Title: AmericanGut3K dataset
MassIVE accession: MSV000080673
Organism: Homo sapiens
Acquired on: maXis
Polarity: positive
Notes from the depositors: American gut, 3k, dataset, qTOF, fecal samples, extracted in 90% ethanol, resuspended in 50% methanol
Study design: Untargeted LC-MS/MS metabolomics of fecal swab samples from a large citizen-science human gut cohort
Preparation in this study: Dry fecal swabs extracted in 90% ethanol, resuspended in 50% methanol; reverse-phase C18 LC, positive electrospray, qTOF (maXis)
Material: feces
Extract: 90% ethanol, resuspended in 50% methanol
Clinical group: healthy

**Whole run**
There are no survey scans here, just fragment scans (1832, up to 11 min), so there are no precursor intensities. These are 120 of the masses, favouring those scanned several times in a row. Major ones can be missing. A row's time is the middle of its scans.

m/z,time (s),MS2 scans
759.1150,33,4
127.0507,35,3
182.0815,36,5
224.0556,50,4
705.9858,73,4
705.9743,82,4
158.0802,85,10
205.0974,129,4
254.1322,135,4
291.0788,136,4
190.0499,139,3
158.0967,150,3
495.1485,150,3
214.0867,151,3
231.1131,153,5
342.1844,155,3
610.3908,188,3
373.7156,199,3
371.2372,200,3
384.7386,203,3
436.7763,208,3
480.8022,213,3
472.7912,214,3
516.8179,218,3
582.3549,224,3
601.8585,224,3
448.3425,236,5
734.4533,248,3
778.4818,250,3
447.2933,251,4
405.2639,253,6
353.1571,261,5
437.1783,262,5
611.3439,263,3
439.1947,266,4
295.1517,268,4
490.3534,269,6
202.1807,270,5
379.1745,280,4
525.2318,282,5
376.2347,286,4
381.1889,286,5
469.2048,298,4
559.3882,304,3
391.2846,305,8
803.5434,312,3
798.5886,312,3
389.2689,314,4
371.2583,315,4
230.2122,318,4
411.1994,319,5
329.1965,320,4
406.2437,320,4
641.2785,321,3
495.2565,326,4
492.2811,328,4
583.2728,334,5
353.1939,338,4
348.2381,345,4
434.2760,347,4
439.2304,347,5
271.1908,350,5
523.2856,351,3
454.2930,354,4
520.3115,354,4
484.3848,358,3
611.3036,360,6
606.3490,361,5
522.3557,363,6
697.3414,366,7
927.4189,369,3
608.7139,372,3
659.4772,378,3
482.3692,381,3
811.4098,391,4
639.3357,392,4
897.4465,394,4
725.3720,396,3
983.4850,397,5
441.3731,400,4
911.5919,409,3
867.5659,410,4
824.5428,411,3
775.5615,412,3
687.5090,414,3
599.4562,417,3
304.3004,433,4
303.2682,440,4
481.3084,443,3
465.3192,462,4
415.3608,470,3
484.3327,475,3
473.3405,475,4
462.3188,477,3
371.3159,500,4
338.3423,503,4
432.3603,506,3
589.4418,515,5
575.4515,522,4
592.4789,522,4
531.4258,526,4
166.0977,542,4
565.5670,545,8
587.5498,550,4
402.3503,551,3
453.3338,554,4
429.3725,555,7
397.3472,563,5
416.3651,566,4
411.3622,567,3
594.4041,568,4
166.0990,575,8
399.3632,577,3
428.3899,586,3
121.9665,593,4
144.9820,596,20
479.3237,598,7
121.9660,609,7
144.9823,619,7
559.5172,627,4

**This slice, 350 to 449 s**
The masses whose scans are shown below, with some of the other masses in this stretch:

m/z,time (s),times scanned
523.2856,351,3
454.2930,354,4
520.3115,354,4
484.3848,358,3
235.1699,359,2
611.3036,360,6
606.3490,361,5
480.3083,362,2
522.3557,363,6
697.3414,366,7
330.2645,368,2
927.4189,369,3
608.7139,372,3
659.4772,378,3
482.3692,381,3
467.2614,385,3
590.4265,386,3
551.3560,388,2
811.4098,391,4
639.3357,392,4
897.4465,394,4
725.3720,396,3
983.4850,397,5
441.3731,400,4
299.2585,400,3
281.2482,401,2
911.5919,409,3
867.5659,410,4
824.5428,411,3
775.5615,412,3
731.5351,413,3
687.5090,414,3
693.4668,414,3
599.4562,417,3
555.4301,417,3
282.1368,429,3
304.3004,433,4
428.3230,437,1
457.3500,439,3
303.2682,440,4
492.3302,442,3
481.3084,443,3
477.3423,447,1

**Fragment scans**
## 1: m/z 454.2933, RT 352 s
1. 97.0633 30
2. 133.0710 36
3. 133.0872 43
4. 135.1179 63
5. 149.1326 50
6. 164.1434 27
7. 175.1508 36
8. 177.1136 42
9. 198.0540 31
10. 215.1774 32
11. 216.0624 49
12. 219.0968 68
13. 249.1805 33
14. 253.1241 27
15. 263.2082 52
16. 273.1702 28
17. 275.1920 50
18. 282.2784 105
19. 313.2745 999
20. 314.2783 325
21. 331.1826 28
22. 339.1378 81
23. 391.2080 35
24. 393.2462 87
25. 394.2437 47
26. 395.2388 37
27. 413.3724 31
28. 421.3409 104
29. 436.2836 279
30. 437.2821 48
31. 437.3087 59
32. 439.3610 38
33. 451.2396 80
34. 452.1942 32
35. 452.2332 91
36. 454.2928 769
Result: Lipid: LPE 16:0 (C21H44NO7P, [M+H]+).
Peak assignments: 135.1179 C10H15+ | 149.1326 C11H17+ | 216.0624 C5H15NO6P+ | 282.2784 C18H36NO+ (loss of C3H9O6P) | 313.2745 C19H37O3+ (loss of C2H8NO4P) | 436.2836 C21H43NO6P+ (loss of H2O) | 454.2928 precursor

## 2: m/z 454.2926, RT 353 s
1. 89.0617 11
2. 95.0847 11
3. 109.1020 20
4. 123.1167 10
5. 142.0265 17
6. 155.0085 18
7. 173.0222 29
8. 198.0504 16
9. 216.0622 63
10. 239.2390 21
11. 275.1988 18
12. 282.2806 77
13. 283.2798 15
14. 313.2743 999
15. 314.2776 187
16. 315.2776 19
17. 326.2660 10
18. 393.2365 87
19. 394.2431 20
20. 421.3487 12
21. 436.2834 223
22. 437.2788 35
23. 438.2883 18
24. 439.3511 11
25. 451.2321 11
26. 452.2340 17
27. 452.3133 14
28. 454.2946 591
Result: Fragments are those of a lysophosphatidylethanolamine. Mass fits LPE 16:0, C21H44NO7P, as [M+H]+. Branching and the place of the chain on the backbone are not determined.
Peak assignments: 282.2806 C18H36NO+ (loss of C3H9O6P) | 313.2743 C19H37O3+ (loss of C2H8NO4P) | 436.2834 C21H43NO6P+ (loss of H2O) | 454.2946 precursor

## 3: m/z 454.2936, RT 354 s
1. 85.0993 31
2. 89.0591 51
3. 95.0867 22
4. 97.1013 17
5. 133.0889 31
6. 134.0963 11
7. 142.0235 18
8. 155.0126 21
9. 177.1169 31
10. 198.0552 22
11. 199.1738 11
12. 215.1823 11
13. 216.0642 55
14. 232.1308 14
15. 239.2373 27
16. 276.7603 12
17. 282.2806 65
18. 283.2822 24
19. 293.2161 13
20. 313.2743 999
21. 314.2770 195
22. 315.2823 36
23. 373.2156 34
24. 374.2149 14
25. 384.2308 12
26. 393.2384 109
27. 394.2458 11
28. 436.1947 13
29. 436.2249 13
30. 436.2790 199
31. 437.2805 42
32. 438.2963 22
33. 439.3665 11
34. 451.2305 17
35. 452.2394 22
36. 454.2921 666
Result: lysophosphatidylethanolamine; LPE 16:0; C21H44NO7P; [M+H]+. Branching and the place of the chain on the backbone are not determined.
Peak assignments: 89.0591 C4H9O2+ | 216.0642 C5H15NO6P+ | 282.2806 C18H36NO+ (loss of C3H9O6P) | 313.2743 C19H37O3+ (loss of C2H8NO4P) | 393.2384 C19H38O6P+ (loss of C2H7NO) | 454.2921 precursor

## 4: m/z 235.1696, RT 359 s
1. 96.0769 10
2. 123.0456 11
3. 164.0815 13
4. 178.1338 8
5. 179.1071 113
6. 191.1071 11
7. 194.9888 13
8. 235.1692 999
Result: Ion C15H23O2+, likely [M+H]+ of C15H22O2; structure open. Estimated probability 0.91.
Peak assignments: 179.1071 C11H15O2+ (loss of C4H8) | 191.1071 C12H15O2+ (loss of C3H8) | 235.1692 precursor
Possible structures for C15H22O2 [M+H]+ (probability): butyl 4-tert-butylbenzoate, CCCCOC(=O)c1ccc(C(C)(C)C)cc1, p=0.20 | 2-methylpropyl 4-butan-2-ylbenzoate, CCC(C)c1ccc(C(=O)OCC(C)C)cc1, p=0.09 | butyl 4-(2-methylpropyl)benzoate, CCCCOC(=O)c1ccc(CC(C)C)cc1, p=0.04 | 2-methylpropyl 4-tert-butylbenzoate, CC(C)COC(=O)c1ccc(C(C)(C)C)cc1, p=0.04 | something else, p=0.63

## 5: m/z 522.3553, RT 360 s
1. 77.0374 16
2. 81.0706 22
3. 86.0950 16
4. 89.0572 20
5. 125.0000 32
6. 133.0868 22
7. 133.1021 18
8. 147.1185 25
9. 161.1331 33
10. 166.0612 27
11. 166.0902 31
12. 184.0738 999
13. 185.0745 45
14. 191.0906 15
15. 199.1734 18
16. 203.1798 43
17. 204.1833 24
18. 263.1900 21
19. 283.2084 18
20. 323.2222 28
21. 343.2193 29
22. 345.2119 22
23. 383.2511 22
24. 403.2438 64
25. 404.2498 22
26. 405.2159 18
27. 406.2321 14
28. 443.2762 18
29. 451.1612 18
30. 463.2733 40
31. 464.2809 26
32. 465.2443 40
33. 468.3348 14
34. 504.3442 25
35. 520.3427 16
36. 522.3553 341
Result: Ion formula C26H53NO7P+; adduct and structure open. Estimated probability 1.00. Likely class: Glycerophospholipids.
Peak assignments: 184.0738 C5H15NO4P+ | 203.1798 C15H23+ | 522.3553 precursor

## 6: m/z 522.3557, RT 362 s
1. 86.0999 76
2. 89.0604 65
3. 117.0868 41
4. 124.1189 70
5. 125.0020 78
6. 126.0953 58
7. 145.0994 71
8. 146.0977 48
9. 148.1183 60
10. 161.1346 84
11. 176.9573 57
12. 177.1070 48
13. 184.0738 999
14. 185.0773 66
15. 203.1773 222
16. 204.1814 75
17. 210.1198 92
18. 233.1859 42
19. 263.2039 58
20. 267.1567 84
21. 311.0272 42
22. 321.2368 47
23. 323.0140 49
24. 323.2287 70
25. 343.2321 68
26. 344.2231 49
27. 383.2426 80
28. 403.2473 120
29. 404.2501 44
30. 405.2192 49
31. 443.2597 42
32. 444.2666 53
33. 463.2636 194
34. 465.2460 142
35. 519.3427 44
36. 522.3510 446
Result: Ion formula C26H53NO7P+; adduct and structure open. Estimated probability 0.98.
Peak assignments: 184.0738 C5H15NO4P+ | 522.3510 precursor

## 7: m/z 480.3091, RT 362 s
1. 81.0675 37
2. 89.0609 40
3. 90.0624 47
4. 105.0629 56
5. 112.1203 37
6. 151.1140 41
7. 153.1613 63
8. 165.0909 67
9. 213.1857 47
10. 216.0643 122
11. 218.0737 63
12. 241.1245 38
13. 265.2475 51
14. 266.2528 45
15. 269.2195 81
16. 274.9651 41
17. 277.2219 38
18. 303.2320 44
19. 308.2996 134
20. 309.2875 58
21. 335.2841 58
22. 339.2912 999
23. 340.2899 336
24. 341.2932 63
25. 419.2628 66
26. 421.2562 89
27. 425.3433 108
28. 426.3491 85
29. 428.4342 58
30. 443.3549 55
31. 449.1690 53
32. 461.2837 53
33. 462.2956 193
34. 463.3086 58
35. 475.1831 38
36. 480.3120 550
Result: [M+H]+ of LPE 18:1, C23H46NO7P (rule-based lipid annotation).
Peak assignments: 165.0909 C10H13O2+ | 213.1857 C13H25O2+ | 216.0643 C5H15NO6P+ | 303.2320 C20H31O2+ | 339.2912 C21H39O3+ (loss of C2H8NO4P) | 480.3120 precursor

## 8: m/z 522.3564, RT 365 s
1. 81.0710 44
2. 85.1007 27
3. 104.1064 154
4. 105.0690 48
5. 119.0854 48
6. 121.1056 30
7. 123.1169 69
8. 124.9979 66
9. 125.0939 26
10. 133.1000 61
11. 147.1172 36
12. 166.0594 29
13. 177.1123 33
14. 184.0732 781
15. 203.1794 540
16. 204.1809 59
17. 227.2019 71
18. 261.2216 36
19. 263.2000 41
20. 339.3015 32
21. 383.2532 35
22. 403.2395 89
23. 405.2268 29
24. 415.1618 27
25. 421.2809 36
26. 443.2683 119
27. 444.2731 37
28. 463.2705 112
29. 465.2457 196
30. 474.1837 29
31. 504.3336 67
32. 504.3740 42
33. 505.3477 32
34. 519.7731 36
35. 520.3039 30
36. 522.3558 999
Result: Fragments are those of a lysophosphatidylcholine. Mass fits LPC 18:1, C26H52NO7P, as [M+H]+.
Peak assignments: 104.1064 C5H14NO+ | 105.0690 C8H9+ | 119.0854 C9H11+ | 123.1169 C9H15+ | 147.1172 C11H15+ | 184.0732 C5H15NO4P+ | 203.1794 C15H23+ | 261.2216 C18H29O+ | 263.2000 C17H27O2+ | 522.3558 precursor

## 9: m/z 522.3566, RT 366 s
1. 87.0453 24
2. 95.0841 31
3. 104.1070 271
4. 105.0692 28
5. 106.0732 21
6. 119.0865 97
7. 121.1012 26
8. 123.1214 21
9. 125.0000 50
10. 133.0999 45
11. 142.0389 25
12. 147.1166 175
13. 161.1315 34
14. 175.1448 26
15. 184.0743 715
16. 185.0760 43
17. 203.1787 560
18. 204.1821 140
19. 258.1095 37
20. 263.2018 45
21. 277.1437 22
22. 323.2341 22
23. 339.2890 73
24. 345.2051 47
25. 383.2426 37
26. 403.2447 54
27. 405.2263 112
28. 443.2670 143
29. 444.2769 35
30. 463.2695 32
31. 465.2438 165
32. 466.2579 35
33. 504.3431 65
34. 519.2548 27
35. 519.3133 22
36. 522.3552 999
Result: Lipid: LPC 18:1 (C26H52NO7P, [M+H]+). Double-bond position and branching are not determined.
Peak assignments: 104.1070 C5H14NO+ | 119.0865 C9H11+ | 125.0000 C2H6O4P+ | 147.1166 C11H15+ | 184.0743 C5H15NO4P+ | 203.1787 C15H23+ | 258.1095 C8H21NO6P+ | 263.2018 C17H27O2+ | 339.2890 C21H39O3+ (loss of C5H14NO4P) | 345.2051 C14H34O7P+ (loss of C12H19N) | 504.3431 C26H51NO6P+ (loss of H2O) | 522.3552 precursor

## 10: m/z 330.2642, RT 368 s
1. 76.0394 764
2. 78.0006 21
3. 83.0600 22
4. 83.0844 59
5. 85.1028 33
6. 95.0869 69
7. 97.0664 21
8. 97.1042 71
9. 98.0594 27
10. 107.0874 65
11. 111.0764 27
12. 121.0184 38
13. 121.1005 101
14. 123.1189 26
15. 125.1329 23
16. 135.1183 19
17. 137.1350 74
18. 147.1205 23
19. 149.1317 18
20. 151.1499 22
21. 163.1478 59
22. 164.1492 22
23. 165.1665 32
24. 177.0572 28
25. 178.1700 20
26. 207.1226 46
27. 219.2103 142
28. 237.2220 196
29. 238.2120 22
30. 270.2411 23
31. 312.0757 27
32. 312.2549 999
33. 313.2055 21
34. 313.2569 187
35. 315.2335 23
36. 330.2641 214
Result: Formula C18H35NO4, ion [M+H]+. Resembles 3-hydroxyhexadecanoyl glycine (C(CCCCCC)CCCCCCC(O)CC(=O)NCC(=O)O) but not peak for peak; possibly an isomer. Chain isomers are possible. (Organic acids and derivatives > Carboxylic acids and derivatives).
Peak assignments: 76.0394 C2H6NO2+ | 121.1005 C9H13+ | 125.1329 C9H17+ | 149.1317 C11H17+ | 163.1478 C12H19+ | 219.2103 C16H27+ | 237.2220 C16H29O+ (loss of C2H7NO3) | 312.2549 C18H34NO3+ (loss of H2O) | 330.2641 precursor

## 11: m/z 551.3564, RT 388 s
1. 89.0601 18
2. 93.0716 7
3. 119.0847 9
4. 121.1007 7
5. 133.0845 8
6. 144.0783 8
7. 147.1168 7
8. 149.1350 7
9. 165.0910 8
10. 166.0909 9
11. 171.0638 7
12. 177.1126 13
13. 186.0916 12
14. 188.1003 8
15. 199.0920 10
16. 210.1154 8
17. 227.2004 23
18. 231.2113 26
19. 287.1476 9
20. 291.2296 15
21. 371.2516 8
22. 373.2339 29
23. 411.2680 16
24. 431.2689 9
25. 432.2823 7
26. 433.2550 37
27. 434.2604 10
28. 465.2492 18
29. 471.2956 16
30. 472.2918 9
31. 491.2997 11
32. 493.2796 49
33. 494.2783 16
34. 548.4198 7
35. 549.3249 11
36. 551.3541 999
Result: Ion formula C29H52NaO8+; adduct and structure open. Another ion of the same compound would help confirm this. Estimated probability 0.91.
Peak assignments: 119.0847 C9H11+ | 121.1007 C9H13+ | 147.1168 C11H15+ | 165.0910 C10H13O2+ | 171.0638 C6H12NaO4+ | 227.2004 C14H27O2+ | 231.2113 C17H27+ | 287.1476 C12H24NaO6+ | 291.2296 C17H32NaO2+ | 373.2339 C21H34NaO4+ (loss of C8H18O4) | 433.2550 C23H38NaO6+ (loss of C6H14O2) | 471.2956 C25H43O8+ (loss of C4H9Na) | 491.2997 C26H44NaO7+ (loss of C3H8O) | 493.2796 C25H42NaO8+ (loss of C4H10) | 551.3541 precursor

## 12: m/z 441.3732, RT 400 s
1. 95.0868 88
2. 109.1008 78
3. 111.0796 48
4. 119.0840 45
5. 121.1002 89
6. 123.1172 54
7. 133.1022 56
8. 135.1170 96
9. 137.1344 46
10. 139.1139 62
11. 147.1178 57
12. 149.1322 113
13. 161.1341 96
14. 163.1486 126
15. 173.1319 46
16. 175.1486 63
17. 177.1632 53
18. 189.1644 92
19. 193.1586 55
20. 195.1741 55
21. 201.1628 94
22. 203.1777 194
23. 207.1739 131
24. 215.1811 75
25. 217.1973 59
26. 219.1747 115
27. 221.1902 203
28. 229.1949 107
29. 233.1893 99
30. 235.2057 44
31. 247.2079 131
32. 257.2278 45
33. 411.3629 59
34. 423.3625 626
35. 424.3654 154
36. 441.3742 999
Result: Ion formula C30H49O2+; adduct and structure open. Estimated probability 1.00. Likely class: Prenol lipids.
Peak assignments: 109.1008 C8H13+ | 111.0796 C7H11O+ | 123.1172 C9H15+ | 135.1170 C10H15+ | 147.1178 C11H15+ | 149.1322 C11H17+ | 163.1486 C12H19+ | 173.1319 C13H17+ | 175.1486 C13H19+ | 177.1632 C13H21+ | 189.1644 C14H21+ | 193.1586 C13H21O+ | 195.1741 C13H23O+ | 207.1739 C14H23O+ | 219.1747 C15H23O+ | 221.1902 C15H25O+ | 229.1949 C17H25+ | 233.1893 C16H25O+ | 235.2057 C16H27O+ | 257.2278 C19H29+ (loss of C11H20O2) | 411.3629 C29H47O+ (loss of CH2O) | 423.3625 C30H47O+ (loss of H2O) | 441.3742 precursor

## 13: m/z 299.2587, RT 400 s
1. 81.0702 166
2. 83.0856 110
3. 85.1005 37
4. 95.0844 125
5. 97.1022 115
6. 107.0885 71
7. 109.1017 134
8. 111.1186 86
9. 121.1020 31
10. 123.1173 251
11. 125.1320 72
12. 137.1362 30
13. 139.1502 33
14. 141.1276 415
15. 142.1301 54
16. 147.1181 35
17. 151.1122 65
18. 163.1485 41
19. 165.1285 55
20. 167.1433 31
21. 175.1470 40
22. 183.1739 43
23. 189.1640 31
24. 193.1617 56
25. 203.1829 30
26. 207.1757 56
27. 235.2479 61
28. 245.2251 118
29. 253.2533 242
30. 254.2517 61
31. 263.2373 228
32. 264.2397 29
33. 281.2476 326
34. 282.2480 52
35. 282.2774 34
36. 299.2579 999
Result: Ion formula C18H35O3+; adduct and structure open. Estimated probability 1.00.
Peak assignments: 81.0702 C6H9+ | 83.0856 C6H11+ | 85.1005 C6H13+ | 97.1022 C7H13+ | 109.1017 C8H13+ (loss of C10H22O3) | 121.1020 C9H13+ | 123.1173 C9H15+ (loss of C9H20O3) | 125.1320 C9H17+ (loss of C9H18O3) | 141.1276 C9H17O+ (loss of C9H18O2) | 151.1122 C10H15O+ | 163.1485 C12H19+ | 167.1433 C11H19O+ (loss of C7H16O2) | 183.1739 C12H23O+ (loss of C6H12O2) | 253.2533 C17H33O+ (loss of CH2O2) | 263.2373 C18H31O+ (loss of 2 H2O) | 281.2476 C18H33O2+ (loss of H2O) | 299.2579 precursor

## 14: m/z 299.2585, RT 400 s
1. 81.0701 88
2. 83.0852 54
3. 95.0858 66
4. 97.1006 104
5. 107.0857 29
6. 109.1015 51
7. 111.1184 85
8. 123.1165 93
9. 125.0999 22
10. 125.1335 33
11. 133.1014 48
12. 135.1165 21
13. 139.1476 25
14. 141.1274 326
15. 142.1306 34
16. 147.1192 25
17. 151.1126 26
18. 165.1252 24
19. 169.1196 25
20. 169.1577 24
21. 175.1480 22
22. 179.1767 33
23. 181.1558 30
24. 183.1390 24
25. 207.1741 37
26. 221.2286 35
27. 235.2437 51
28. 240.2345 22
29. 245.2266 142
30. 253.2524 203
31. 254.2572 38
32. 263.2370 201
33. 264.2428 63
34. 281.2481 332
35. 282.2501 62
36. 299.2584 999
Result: Ion formula C18H35O3+; adduct and structure open. Estimated probability 1.00. Likely class: Fatty Acyls.
Peak assignments: 81.0701 C6H9+ | 83.0852 C6H11+ | 95.0858 C7H11+ | 97.1006 C7H13+ | 107.0857 C8H11+ | 109.1015 C8H13+ (loss of C10H22O3) | 123.1165 C9H15+ (loss of C9H20O3) | 125.1335 C9H17+ (loss of C9H18O3) | 135.1165 C10H15+ | 139.1476 C10H19+ (loss of C8H16O3) | 141.1274 C9H17O+ (loss of C9H18O2) | 151.1126 C10H15O+ | 183.1390 C11H19O2+ (loss of C7H16O) | 245.2266 C18H29+ (loss of 3 H2O) | 253.2524 C17H33O+ (loss of CH2O2) | 263.2370 C18H31O+ (loss of 2 H2O) | 281.2481 C18H33O2+ (loss of H2O) | 299.2584 precursor

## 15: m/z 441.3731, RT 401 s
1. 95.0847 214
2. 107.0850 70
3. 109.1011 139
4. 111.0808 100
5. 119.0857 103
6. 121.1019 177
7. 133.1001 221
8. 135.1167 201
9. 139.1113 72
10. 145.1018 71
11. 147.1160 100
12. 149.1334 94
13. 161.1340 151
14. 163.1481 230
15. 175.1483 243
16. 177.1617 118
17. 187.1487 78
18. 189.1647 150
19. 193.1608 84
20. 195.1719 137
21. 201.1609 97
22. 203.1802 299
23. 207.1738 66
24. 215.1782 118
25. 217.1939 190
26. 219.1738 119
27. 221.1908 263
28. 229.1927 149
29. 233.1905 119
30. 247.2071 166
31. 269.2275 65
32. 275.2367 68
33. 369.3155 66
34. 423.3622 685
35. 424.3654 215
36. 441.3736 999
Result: Ion formula C30H49O2+; adduct and structure open. Estimated probability 1.00. Likely class: Prenol lipids.
Peak assignments: 95.0847 C7H11+ | 107.0850 C8H11+ | 109.1011 C8H13+ | 111.0808 C7H11O+ | 119.0857 C9H11+ | 121.1019 C9H13+ | 135.1167 C10H15+ | 139.1113 C9H15O+ | 145.1018 C11H13+ | 147.1160 C11H15+ | 149.1334 C11H17+ | 163.1481 C12H19+ | 175.1483 C13H19+ | 187.1487 C14H19+ | 189.1647 C14H21+ | 203.1802 C15H23+ | 207.1738 C14H23O+ | 219.1738 C15H23O+ | 221.1908 C15H25O+ | 233.1905 C16H25O+ | 247.2071 C17H27O+ (loss of C13H22O) | 269.2275 C20H29+ (loss of C10H20O2) | 275.2367 C19H31O+ (loss of C11H18O) | 369.3155 C26H41O+ (loss of C4H8O) | 423.3622 C30H47O+ (loss of H2O) | 441.3736 precursor

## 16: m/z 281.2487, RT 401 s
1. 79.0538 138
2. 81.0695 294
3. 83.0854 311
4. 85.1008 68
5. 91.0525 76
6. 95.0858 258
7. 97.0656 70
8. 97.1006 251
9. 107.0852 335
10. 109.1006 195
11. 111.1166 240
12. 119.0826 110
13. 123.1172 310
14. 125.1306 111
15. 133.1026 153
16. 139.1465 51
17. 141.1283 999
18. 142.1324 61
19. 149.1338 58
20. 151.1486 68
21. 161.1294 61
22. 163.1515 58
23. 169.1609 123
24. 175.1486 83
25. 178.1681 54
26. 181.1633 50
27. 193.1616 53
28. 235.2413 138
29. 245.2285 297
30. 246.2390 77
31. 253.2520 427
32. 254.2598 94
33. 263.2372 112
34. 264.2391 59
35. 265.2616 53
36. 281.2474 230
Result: Ion formula C18H33O2+; adduct and structure open. Estimated probability 1.00.
Peak assignments: 79.0538 C6H7+ | 81.0695 C6H9+ | 83.0854 C6H11+ (loss of C12H22O2) | 85.1008 C6H13+ (loss of C12H20O2) | 95.0858 C7H11+ (loss of C11H22O2) | 97.0656 C6H9O+ (loss of C12H24O) | 97.1006 C7H13+ (loss of C11H20O2) | 107.0852 C8H11+ (loss of C10H22O2) | 109.1006 C8H13+ (loss of C10H20O2) | 111.1166 C8H15+ (loss of C10H18O2) | 123.1172 C9H15+ (loss of C9H18O2) | 141.1283 C9H17O+ (loss of C9H16O) | 151.1486 C11H19+ (loss of C7H14O2) | 235.2413 C17H31+ (loss of CH2O2) | 253.2520 C17H33O+ (loss of CO) | 263.2372 C18H31O+ (loss of H2O) | 281.2474 precursor

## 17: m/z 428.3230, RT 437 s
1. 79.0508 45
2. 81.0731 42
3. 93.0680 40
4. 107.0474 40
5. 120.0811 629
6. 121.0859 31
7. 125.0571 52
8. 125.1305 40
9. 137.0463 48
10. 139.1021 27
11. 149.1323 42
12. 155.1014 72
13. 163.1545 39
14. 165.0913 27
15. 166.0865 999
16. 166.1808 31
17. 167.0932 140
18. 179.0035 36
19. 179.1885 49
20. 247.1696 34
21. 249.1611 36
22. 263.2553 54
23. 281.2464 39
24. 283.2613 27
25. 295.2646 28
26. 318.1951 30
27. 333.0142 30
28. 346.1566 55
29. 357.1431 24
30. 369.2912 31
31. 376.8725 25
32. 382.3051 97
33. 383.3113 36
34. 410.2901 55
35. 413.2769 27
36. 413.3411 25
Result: By mass alone: 120.0811 C8H10N+. No confident formula. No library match.

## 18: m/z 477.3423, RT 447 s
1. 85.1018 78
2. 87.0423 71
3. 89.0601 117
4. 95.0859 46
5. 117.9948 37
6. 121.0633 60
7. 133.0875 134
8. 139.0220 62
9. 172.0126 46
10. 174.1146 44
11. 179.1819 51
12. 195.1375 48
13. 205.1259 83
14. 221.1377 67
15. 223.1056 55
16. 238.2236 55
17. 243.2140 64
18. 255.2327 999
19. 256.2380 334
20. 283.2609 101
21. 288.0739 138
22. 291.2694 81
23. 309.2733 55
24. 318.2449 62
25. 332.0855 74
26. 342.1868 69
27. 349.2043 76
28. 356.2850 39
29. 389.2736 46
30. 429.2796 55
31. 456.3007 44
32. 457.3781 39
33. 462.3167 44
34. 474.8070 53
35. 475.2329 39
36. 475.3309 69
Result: Ion formula probably C25H49O8+. Estimated probability 0.58.
Peak assignments: 85.1018 C6H13+ | 89.0601 C4H9O2+ | 95.0859 C7H11+ | 195.1375 C12H19O2+ | 221.1377 C10H21O5+ | 255.2327 C16H31O2+

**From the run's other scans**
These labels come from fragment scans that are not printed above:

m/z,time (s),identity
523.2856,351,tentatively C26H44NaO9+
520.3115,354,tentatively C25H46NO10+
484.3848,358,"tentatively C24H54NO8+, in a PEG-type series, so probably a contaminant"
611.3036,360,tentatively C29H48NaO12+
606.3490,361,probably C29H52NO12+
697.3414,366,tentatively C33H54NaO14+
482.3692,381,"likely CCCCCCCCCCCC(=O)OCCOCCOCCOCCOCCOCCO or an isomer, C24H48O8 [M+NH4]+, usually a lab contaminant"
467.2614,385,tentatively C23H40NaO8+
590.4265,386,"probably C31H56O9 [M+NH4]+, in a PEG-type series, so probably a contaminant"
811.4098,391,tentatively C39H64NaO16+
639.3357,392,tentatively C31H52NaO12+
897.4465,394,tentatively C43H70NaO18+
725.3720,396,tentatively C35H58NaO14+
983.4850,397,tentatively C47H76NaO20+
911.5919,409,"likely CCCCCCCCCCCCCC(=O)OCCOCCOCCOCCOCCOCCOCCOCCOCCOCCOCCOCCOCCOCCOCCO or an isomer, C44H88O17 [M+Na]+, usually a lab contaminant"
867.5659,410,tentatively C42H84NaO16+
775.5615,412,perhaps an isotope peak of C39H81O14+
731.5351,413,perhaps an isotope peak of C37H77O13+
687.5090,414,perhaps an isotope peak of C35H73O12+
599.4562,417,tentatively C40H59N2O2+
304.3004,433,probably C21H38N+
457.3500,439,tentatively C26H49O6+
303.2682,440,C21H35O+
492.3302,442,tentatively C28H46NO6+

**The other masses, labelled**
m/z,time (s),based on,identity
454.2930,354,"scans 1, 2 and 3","LPE 16:0, C21H44NO7P [M+H]+"
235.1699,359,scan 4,probably C15H22O2 [M+H]+
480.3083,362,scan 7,"LPE 18:1, C23H46NO7P [M+H]+"
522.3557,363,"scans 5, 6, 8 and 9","LPC 18:1, C26H52NO7P [M+H]+"
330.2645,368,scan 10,"tentatively 3-hydroxyhexadecanoyl glycine or an isomer, C18H35NO4 [M+H]+"
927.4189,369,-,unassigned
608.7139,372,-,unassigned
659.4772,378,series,"likely a PEG-type polymer or detergent, in a series 44.026 Da apart in neutral mass"
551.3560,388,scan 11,probably C29H52NaO8+
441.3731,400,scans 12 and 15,C30H49O2+
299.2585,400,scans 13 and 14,C18H35O3+
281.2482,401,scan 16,C18H33O2+
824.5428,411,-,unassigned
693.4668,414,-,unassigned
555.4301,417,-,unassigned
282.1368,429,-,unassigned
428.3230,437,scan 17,unassigned
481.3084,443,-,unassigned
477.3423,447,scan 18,tentatively C25H49O8+